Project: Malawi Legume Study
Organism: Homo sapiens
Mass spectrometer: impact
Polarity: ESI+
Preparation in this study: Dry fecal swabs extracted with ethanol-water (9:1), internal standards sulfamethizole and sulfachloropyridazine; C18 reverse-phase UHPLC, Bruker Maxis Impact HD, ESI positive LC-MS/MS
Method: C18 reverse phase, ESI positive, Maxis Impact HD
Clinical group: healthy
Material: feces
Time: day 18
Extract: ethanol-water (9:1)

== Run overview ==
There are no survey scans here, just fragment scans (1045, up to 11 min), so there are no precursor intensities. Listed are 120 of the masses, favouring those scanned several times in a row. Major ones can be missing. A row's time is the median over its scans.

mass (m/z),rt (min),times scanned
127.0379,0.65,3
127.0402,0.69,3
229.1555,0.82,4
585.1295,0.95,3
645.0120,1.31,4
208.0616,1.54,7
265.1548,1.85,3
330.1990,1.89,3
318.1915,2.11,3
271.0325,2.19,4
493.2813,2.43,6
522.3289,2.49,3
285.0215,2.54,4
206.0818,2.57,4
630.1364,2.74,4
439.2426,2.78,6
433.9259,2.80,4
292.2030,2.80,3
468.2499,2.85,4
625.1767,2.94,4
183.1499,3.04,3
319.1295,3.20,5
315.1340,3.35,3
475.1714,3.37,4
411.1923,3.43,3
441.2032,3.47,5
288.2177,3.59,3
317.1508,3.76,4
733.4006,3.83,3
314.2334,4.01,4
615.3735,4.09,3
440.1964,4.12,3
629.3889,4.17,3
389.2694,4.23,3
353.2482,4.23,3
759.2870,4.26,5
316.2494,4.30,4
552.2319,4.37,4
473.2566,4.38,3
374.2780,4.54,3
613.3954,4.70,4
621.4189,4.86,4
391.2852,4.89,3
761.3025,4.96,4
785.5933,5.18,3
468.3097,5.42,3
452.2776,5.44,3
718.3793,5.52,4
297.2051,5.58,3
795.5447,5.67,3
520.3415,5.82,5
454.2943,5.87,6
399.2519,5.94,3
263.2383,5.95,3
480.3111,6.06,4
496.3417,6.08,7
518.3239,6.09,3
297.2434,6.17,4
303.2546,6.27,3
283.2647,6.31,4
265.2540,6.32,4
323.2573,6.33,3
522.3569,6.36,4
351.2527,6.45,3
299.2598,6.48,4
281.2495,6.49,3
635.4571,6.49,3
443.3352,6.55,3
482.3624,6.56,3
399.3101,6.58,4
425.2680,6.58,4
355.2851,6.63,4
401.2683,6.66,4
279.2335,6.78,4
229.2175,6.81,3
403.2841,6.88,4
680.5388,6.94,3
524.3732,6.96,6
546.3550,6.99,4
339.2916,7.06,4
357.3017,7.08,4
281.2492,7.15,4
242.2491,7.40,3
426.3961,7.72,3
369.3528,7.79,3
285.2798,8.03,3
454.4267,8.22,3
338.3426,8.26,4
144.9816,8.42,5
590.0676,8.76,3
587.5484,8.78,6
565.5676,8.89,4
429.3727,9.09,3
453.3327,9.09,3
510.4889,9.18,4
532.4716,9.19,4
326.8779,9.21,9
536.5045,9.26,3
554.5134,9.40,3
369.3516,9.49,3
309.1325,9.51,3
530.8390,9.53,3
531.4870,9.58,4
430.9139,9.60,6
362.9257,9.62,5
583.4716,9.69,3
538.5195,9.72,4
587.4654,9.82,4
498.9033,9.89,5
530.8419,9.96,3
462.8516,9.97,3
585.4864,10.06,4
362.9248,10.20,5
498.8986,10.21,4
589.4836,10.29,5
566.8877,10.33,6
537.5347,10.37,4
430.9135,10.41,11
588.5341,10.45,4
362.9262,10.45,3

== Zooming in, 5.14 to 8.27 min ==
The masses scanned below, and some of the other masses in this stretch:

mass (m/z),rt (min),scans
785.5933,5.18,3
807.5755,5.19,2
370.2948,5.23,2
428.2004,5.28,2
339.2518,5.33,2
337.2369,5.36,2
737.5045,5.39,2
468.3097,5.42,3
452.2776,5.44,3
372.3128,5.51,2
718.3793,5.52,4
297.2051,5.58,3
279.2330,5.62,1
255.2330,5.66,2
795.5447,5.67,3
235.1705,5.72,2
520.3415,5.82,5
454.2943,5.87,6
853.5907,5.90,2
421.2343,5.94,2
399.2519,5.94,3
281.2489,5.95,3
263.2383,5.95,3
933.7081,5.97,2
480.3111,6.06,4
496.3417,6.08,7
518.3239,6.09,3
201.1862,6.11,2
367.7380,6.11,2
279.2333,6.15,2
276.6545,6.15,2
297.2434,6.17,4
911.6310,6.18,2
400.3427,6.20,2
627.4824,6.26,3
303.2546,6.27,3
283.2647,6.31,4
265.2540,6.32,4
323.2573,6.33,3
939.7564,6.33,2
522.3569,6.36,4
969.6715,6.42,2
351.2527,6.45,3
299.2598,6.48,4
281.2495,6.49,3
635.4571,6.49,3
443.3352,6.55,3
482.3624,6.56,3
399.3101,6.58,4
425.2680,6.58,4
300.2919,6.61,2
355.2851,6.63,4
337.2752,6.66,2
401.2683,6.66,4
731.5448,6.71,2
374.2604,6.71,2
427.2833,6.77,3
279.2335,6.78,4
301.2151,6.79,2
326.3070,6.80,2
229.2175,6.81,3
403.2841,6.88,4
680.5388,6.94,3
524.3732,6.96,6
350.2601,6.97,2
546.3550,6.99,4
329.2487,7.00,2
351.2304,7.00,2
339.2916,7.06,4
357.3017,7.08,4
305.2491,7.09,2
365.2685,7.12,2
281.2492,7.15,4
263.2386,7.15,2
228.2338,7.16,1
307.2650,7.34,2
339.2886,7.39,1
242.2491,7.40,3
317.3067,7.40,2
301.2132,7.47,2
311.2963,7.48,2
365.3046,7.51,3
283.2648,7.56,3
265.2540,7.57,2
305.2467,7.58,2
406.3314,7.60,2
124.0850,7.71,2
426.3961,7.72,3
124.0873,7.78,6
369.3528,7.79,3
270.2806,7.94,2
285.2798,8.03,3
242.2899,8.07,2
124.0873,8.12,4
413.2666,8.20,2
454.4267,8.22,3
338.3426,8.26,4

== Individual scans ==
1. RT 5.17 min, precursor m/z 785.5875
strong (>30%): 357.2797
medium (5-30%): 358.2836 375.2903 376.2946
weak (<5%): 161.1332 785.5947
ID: The ion is C48H81O8+. Estimated probability 1.00. Likely class: Steroids and steroid derivatives.
Fragment ions:
785.5947 C48H81O8+ (precursor)
375.2903 C24H39O3+
357.2797 C24H37O2+
161.1332 C12H17+

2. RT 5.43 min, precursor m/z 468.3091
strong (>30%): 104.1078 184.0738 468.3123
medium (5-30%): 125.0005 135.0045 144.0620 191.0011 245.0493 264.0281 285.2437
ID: LPC 14:0, C22H46NO7P, [M+H]+; lysophosphatidylcholine by its class-specific fragments.
Fragment ions:
468.3123 C22H47NO7P+ (precursor)
285.2437 C17H33O3+ (loss of C5H14NO4P)
184.0738 C5H15NO4P+
125.0005 C2H6O4P+
104.1078 C5H14NO+

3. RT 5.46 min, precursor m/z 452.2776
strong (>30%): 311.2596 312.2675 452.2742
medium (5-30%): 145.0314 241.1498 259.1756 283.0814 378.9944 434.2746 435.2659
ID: Fragments are those of a lysophosphatidylethanolamine. Mass fits LPE 16:1, C21H42NO7P, as [M+H]+.
Fragment ions:
452.2742 C21H43NO7P+ (precursor)
311.2596 C19H35O3+ (loss of C2H8NO4P)

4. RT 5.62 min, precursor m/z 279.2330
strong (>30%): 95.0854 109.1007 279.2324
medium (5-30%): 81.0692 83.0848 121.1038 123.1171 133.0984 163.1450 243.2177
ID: The ion is C18H31O2+. Estimated probability 0.98.
Fragment ions:
279.2324 C18H31O2+ (precursor)
123.1171 C9H15+ (loss of C9H16O2)
109.1007 C8H13+ (loss of C10H18O2)
95.0854 C7H11+ (loss of C11H20O2)
83.0848 C6H11+ (loss of C12H20O2)
81.0692 C6H9+ (loss of C12H22O2)
Structure candidates for C18H30O2 [M+H]+, most likely first:
CC12CCC3(CCC4C(C)(C)CCCC4(C)C3CO1)O2: 4%
CC(=O)C1CC2C(C)(CCC3C(C)(C)CCCC32C)O1: 4%
CC12CCC3C(CCC4C(C)(C)CCCC43C)(OC1)O2: 4%
other: 88%

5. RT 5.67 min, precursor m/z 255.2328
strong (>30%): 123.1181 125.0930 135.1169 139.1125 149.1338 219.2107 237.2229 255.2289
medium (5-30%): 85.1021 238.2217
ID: The ion is C16H31O2+. Estimated probability 1.00. Likely class: Fatty Acyls.
Fragment ions:
237.2229 C16H29O+ (loss of H2O)
219.2107 C16H27+ (loss of 2 H2O)
139.1125 C9H15O+ (loss of C7H16O)
135.1169 C10H15+
123.1181 C9H15+ (loss of C7H16O2)
85.1021 C6H13+ (loss of C10H18O2)

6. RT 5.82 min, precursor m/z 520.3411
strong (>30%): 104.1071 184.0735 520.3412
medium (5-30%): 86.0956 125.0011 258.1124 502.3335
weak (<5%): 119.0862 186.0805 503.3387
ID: LPC 18:2, C26H50NO7P, [M+H]+; lysophosphatidylcholine by its class-specific fragments.
Fragment ions:
520.3412 C26H51NO7P+ (precursor)
502.3335 C26H49NO6P+ (loss of H2O)
184.0735 C5H15NO4P+
125.0011 C2H6O4P+
119.0862 C9H11+
104.1071 C5H14NO+
86.0956 C5H12N+

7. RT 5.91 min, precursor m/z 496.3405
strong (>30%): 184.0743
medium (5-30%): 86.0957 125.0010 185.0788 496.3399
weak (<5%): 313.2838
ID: The ion is C24H51NO7P+. Estimated probability 0.95. Likely class: Glycerophospholipids.
Fragment ions:
496.3399 C24H51NO7P+ (precursor)
125.0010 C2H6O4P+
86.0957 C5H12N+

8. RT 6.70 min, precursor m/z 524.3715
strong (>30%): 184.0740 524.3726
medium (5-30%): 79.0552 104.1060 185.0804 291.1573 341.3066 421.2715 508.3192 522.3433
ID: LPC 18:0, C26H54NO7P, [M+H]+; lysophosphatidylcholine by its class-specific fragments.
Fragment ions:
524.3726 C26H55NO7P+ (precursor)
421.2715 C21H42O6P+ (loss of C5H13NO)
341.3066 C21H41O3+ (loss of C5H14NO4P)
104.1060 C5H14NO+
79.0552 C6H7+

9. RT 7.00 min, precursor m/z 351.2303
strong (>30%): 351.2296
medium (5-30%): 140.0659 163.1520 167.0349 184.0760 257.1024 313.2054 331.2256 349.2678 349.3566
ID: Precursor loses HF to 331.2256. Formula: undetermined. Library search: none.

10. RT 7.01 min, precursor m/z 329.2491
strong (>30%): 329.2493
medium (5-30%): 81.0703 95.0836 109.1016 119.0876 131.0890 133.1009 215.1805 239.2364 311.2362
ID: The ion is C22H33O2+. Estimated probability 1.00.
Fragment ions:
329.2493 C22H33O2+ (precursor)
311.2362 C22H31O+ (loss of H2O)
215.1805 C16H23+ (loss of C6H10O2)
133.1009 C10H13+ (loss of C12H20O2)
119.0876 C9H11+
109.1016 C8H13+
81.0703 C6H9+

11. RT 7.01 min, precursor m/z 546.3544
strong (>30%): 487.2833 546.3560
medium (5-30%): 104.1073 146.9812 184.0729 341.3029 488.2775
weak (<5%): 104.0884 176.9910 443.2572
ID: This mass peaks at the same time as that of scan 8, and together they fit one molecule, C26H54NO7P, as [M+H]+ there and [M+Na]+ here. A weak lead: LPC 18:0, C26H54NO7P, [M+Na]+. Estimated probability 0.50.
Fragment ions:
546.3560 C26H54NNaO7P+ (precursor)
488.2775 C22H44NNaO7P+ (loss of C4H10)
487.2833 C23H45NaO7P+ (loss of C3H9N)
341.3029 C21H41O3+
146.9812 C2H5NaO4P+
104.1073 C5H14NO+

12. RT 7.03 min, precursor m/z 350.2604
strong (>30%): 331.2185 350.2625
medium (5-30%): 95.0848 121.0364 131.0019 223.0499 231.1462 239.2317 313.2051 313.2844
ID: Formula: undetermined. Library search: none.

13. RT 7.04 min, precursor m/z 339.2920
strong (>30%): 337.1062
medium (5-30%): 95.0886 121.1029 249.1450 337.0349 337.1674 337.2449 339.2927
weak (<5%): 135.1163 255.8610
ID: Best ion formula, uncertain: C21H39O3+. This scan alone may not settle the call. Much of the strong signal is not assigned to this ion.

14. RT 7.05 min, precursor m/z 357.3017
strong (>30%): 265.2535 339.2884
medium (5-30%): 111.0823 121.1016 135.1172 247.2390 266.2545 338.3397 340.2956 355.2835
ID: Ion C21H41O4+, likely [M+H]+ of C21H40O4; structure open. Estimated probability 0.91. Likely class: Glycerolipids.
Fragment ions:
339.2884 C21H39O3+ (loss of H2O)
265.2535 C18H33O+ (loss of C3H8O3)
135.1172 C10H15+
121.1016 C9H13+
111.0823 C7H11O+

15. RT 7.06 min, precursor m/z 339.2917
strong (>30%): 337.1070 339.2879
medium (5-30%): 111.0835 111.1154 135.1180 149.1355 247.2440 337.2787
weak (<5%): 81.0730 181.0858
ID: The ion is C21H39O3+. This scan alone may not settle the call.

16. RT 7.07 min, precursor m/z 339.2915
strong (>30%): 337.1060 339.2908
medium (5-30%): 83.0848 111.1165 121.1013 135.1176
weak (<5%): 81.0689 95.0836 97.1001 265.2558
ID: Ion C21H39O3+, likely [M+H]+ of C21H38O3; structure open.

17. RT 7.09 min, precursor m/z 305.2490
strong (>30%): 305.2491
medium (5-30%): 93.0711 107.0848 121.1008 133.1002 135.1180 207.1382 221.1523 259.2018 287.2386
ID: [M+H]+ of C20H32O2. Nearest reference: FA 20:4; the fit is partial. Compound class: fatty acid.
Fragment ions:
305.2491 C20H33O2+ (precursor)
287.2386 C20H31O+ (loss of H2O)
221.1523 C14H21O2+ (loss of C6H12)
207.1382 C13H19O2+ (loss of C7H14)
135.1180 C10H15+ (loss of C10H18O2)
133.1002 C10H13+ (loss of C10H20O2)
121.1008 C9H13+ (loss of C11H20O2)
107.0848 C8H11+ (loss of C12H22O2)
93.0711 C7H9+

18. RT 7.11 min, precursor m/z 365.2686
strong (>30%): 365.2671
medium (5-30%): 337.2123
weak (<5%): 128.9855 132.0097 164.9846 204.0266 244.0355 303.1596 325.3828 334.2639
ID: Best ion formula, uncertain: C22H37O4+. This scan alone may not settle the call.

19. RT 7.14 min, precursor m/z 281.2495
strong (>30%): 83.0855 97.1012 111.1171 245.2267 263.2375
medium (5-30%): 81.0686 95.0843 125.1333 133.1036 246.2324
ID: A weak lead: FA 18:2, C18H32O2, [M+H]+. Estimated probability 0.55.
Fragment ions:
263.2375 C18H31O+ (loss of H2O)
245.2267 C18H29+ (loss of 2 H2O)
125.1333 C9H17+ (loss of C9H16O2)
111.1171 C8H15+ (loss of C10H18O2)
97.1012 C7H13+ (loss of C11H20O2)
95.0843 C7H11+ (loss of C11H22O2)
83.0855 C6H11+ (loss of C12H22O2)
81.0686 C6H9+

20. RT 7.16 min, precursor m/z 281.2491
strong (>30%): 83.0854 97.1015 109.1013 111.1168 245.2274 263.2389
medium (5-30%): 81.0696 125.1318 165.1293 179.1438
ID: A weak lead: FA 18:2, C18H32O2, [M+H]+. Estimated probability 0.55.
Fragment ions:
263.2389 C18H31O+ (loss of H2O)
245.2274 C18H29+ (loss of 2 H2O)
179.1438 C12H19O+ (loss of C6H14O)
165.1293 C11H17O+ (loss of C7H16O)
125.1318 C9H17+ (loss of C9H16O2)
111.1168 C8H15+ (loss of C10H18O2)
109.1013 C8H13+ (loss of C10H20O2)
97.1015 C7H13+ (loss of C11H20O2)
83.0854 C6H11+ (loss of C12H22O2)
81.0696 C6H9+

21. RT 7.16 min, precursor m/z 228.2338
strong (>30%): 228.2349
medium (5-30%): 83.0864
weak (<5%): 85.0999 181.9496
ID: The ion is C14H30NO+. Estimated probability 0.92.
Fragment ions:
228.2349 C14H30NO+ (precursor)
85.0999 C6H13+ (loss of C8H17NO)
83.0864 C6H11+ (loss of C8H19NO)

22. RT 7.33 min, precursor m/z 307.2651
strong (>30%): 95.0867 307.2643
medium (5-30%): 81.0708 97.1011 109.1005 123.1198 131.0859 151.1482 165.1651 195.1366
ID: Ion C20H35O2+, likely [M+H]+ of C20H34O2; structure open. Estimated probability 0.78.
Fragment ions:
307.2643 C20H35O2+ (precursor)
195.1366 C12H19O2+ (loss of C8H16)
165.1651 C12H21+ (loss of C8H14O2)
151.1482 C11H19+ (loss of C9H16O2)
131.0859 C10H11+
109.1005 C8H13+ (loss of C12H22O2)
97.1011 C7H13+
95.0867 C7H11+
81.0708 C6H9+

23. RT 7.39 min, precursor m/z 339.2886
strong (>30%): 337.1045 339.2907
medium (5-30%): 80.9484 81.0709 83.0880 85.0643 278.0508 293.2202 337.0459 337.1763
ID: Best ion formula, uncertain: C21H39O3+. This scan alone may not settle the call.

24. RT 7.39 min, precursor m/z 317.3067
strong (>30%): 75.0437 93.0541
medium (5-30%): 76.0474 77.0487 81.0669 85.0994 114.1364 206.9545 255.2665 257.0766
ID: A weak lead: MG O-16:0, C19H40O3, [M+H]+. This scan alone may not settle the call. Estimated probability 0.51.
Fragment ions:
255.2665 C17H35O+ (loss of C2H6O2)
93.0541 C3H9O3+
75.0437 C3H7O2+

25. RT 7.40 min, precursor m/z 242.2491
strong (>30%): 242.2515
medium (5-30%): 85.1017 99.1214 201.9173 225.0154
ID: Best ion formula, uncertain: C15H32NO+.

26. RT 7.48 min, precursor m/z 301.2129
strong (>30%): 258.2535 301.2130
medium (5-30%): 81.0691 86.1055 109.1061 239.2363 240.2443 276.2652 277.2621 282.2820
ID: Best ion formula, uncertain: C18H30NaO2+. Another ion of the same compound would help confirm this.

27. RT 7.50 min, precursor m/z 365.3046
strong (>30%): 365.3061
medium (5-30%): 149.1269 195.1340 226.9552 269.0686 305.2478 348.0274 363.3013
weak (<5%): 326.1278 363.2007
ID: Best ion formula, uncertain: C23H41O3+. This scan alone may not settle the call.

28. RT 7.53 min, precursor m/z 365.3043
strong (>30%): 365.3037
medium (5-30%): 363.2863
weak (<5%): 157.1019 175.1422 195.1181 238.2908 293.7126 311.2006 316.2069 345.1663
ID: Best ion formula, uncertain: C23H41O3+. This scan alone may not settle the call.

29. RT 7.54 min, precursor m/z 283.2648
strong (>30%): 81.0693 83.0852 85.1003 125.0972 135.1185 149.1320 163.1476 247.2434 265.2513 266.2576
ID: The ion is C18H35O2+. This scan alone may not settle the call. Estimated probability 0.98.
Fragment ions:
265.2513 C18H33O+ (loss of H2O)
247.2434 C18H31+ (loss of 2 H2O)
149.1320 C11H17+
135.1185 C10H15+
125.0972 C8H13O+ (loss of C10H22O)
85.1003 C6H13+ (loss of C12H22O2)
83.0852 C6H11+
81.0693 C6H9+

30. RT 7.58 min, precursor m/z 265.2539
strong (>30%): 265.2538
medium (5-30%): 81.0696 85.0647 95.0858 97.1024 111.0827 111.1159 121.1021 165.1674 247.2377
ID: The ion is C18H33O+.

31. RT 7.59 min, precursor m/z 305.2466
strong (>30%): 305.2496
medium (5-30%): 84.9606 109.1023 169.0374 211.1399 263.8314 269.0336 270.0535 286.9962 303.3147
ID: Best ion formula, uncertain: C20H33O2+. This scan alone may not settle the call.

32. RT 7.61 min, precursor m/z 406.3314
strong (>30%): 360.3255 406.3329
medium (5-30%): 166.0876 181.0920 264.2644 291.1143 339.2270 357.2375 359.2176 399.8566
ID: The ion is C25H44NO3+. This scan alone may not settle the call.

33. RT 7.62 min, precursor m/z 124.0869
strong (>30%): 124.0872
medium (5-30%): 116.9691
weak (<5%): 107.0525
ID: The ion is C6H10N3+. This scan alone may not settle the call.

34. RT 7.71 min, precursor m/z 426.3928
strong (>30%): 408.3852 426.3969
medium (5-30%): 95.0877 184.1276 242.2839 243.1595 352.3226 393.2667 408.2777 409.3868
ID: Best ion formula, uncertain: C26H52NO3+. Estimated probability 0.53.
Fragment ions:
426.3969 C26H52NO3+ (precursor)
408.3852 C26H50NO2+ (loss of H2O)
352.3226 C22H42NO2+ (loss of C4H10O)
242.2839 C16H36N+ (loss of C10H16O3)

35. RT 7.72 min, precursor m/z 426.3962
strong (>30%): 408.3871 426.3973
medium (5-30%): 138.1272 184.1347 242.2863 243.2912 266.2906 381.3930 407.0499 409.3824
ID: The ion is C26H52NO3+. This scan alone may not settle the call. Estimated probability 0.96.
Fragment ions:
426.3973 C26H52NO3+ (precursor)
408.3871 C26H50NO2+ (loss of H2O)
242.2863 C16H36N+ (loss of C10H16O3)
184.1347 C10H18NO2+
138.1272 C9H16N+

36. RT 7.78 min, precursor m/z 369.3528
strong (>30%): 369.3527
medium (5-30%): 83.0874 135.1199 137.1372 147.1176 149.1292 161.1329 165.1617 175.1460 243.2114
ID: Best ion formula, uncertain: C27H45+.

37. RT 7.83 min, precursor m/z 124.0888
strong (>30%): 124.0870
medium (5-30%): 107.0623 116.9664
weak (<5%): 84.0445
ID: The ion is C6H10N3+. This scan alone may not settle the call.

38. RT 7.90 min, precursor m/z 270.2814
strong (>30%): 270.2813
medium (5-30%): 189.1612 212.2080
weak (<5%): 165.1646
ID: The ion is C17H36NO+. This scan alone may not settle the call.

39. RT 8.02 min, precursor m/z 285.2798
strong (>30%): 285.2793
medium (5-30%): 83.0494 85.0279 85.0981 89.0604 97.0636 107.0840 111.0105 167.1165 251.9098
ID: The ion is C18H37O2+. This scan alone may not settle the call.

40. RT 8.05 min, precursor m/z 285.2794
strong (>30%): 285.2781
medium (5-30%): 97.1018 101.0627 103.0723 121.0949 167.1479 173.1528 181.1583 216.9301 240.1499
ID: Best ion formula, uncertain: C18H37O2+.

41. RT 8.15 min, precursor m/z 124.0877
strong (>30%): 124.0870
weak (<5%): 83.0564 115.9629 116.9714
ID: Best ion formula, uncertain: C6H10N3+. This scan alone may not settle the call.

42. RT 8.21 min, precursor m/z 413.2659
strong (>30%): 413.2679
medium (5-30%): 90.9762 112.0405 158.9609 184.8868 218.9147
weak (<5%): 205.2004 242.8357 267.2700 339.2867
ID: Best ion formula, uncertain: C24H38NaO4+. This scan alone may not settle the call.

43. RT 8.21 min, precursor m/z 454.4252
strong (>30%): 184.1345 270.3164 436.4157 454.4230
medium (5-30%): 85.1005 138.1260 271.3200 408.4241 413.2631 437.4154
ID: [M+H]+ of C28H55NO3; a weak lead is 10-(octadecylamino)-10-oxodecanoic acid, CCCCCCCCCCCCCCCCCCNC(=O)CCCCCCCCC(=O)O or something close to it. Estimated probability 0.69.
Fragment ions:
454.4230 C28H56NO3+ (precursor)
436.4157 C28H54NO2+ (loss of H2O)
408.4241 C27H54NO+ (loss of CH2O2)
270.3164 C18H40N+ (loss of C10H16O3)
184.1345 C10H18NO2+
85.1005 C6H13+

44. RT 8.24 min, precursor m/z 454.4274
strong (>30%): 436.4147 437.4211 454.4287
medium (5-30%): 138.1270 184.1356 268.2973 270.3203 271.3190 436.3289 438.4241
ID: [M+H]+ of C28H55NO3; a weak lead is 10-(octadecylamino)-10-oxodecanoic acid, CCCCCCCCCCCCCCCCCCNC(=O)CCCCCCCCC(=O)O or something close to it. Estimated probability 0.63. Likely class: Fatty Acyls.
Fragment ions:
454.4287 C28H56NO3+ (precursor)
436.4147 C28H54NO2+ (loss of H2O)
268.2973 C18H38N+ (loss of C10H18O3)
184.1356 C10H18NO2+
138.1270 C9H16N+

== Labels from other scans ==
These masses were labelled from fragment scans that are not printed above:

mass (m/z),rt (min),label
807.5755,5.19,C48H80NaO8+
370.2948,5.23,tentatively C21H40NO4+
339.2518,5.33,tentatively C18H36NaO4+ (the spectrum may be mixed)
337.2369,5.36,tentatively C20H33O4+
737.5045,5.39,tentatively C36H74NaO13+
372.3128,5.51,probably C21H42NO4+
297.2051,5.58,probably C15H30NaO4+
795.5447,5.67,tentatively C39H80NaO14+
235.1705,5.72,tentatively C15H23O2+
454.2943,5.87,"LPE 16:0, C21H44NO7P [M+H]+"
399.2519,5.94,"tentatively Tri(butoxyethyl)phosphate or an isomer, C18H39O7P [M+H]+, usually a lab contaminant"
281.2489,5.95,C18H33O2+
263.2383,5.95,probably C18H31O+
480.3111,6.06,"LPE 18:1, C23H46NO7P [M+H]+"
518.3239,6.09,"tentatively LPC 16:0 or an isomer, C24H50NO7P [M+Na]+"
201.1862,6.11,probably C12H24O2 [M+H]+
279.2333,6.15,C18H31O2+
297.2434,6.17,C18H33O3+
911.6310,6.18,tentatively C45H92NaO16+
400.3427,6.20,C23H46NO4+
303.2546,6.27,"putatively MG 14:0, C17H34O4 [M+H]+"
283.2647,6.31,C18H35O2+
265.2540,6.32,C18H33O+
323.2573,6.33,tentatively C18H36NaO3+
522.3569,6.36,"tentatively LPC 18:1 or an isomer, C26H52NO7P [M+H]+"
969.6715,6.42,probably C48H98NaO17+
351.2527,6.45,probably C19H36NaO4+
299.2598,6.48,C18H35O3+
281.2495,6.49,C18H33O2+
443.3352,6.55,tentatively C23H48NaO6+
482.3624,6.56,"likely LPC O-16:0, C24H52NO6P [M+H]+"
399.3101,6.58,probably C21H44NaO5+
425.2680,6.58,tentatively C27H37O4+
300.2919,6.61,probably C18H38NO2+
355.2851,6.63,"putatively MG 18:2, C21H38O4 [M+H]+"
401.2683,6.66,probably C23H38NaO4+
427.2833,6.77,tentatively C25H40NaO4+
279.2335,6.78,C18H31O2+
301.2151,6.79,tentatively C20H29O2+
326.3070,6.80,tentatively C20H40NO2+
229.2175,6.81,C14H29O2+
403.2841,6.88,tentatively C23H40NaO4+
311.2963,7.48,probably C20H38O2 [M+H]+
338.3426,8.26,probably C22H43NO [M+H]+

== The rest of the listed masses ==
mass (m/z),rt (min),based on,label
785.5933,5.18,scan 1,C48H81O8+
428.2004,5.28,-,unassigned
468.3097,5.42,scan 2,"LPC 14:0, C22H46NO7P [M+H]+"
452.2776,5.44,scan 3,"LPE 16:1, C21H42NO7P [M+H]+"
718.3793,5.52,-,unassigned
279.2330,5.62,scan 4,C18H31O2+
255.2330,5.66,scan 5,C16H31O2+
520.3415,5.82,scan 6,"LPC 18:2, C26H50NO7P [M+H]+"
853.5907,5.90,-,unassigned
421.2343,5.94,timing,"probably [M+Na]+ of the molecule that gives 399.2519 (tentatively Tri(butoxyethyl)phosphate or an isomer), usually a lab contaminant"
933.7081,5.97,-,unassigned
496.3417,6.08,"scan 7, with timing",probably [M+H]+ of the molecule that gives 518.3239 (tentatively LPC 16:0 or an isomer)
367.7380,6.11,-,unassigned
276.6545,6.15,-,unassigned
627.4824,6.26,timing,probably [2M+Na]+ of the molecule that gives 303.2546 (putatively MG 14:0)
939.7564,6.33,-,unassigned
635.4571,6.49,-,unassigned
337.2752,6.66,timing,probably [M+H-H2O]+ of the molecule that gives 355.2851 (putatively MG 18:2)
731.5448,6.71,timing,probably [2M+Na]+ of the molecule that gives 355.2851 (putatively MG 18:2)
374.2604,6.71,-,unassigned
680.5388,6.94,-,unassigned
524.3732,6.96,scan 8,"LPC 18:0, C26H54NO7P [M+H]+"
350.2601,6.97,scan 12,unassigned
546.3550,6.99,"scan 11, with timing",probably [M+Na]+ of the molecule that gives 524.3732 (LPC 18:0)
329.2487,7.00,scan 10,C22H33O2+
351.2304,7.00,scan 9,unassigned
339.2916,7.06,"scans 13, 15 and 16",probably C21H38O3 [M+H]+
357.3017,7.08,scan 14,probably C21H40O4 [M+H]+
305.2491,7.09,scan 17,"tentatively FA 20:4 or an isomer, C20H32O2 [M+H]+"
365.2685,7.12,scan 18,tentatively C22H37O4+
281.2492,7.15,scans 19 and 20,"tentatively FA 18:2, C18H32O2 [M+H]+"
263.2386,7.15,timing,probably [M+H-H2O]+ of the molecule that gives 281.2492 (tentatively FA 18:2)
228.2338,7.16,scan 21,C14H30NO+
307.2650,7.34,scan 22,probably C20H34O2 [M+H]+
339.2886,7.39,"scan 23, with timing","tentatively C21H39O3+, though it may just be [M+Na]+ of the molecule that gives 317.3067 (tentatively MG O-16:0)"
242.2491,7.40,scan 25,tentatively C15H32NO+
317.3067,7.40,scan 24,"tentatively MG O-16:0, C19H40O3 [M+H]+"
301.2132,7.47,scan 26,tentatively C18H30NaO2+
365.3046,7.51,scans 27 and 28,tentatively C23H41O3+
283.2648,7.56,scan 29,probably C18H35O2+
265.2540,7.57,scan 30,probably C18H33O+
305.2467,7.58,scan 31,tentatively C20H33O2+
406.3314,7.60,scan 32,probably C25H44NO3+
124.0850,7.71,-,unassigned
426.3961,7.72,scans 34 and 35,tentatively C26H52NO3+
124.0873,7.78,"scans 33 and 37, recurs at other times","probably C6H10N3+ (perhaps background, or a peak's tail)"
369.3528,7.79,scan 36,tentatively C27H45+
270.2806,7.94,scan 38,probably C17H36NO+
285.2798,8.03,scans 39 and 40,probably C18H37O2+
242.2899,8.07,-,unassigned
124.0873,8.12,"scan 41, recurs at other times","tentatively C6H10N3+ (perhaps background, or a peak's tail)"
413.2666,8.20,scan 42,tentatively C24H38NaO4+
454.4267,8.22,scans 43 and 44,"tentatively 10-(octadecylamino)-10-oxodecanoic acid or an isomer, C28H55NO3 [M+H]+, usually a lab contaminant"

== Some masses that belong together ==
- At 5.94 min, 2 masses probably come from one molecule, tentatively Tri(butoxyethyl)phosphate or an isomer (C18H39O7P), usually a lab contaminant: 399.2519 [M+H]+ and 421.2343 [M+Na]+.
- At 6.09 min, 2 masses probably come from one molecule, tentatively LPC 16:0 or an isomer (C24H50NO7P): 518.3239 [M+Na]+ and 496.3417 [M+H]+.
- At 6.27 min, 2 masses probably come from one molecule, putatively MG 14:0 (C17H34O4): 303.2546 [M+H]+ and 627.4824 [2M+Na]+.
- At 6.63 min, 3 masses probably come from one molecule, putatively MG 18:2 (C21H38O4): 355.2851 [M+H]+, 337.2752 [M+H-H2O]+ and 731.5448 [2M+Na]+.
- At 6.96 min, 2 masses probably come from one molecule, LPC 18:0 (C26H54NO7P): 524.3732 [M+H]+ and 546.3550 [M+Na]+.
- At 7.15 min, 2 masses probably come from one molecule, tentatively FA 18:2 (C18H32O2): 281.2492 [M+H]+ and 263.2386 [M+H-H2O]+.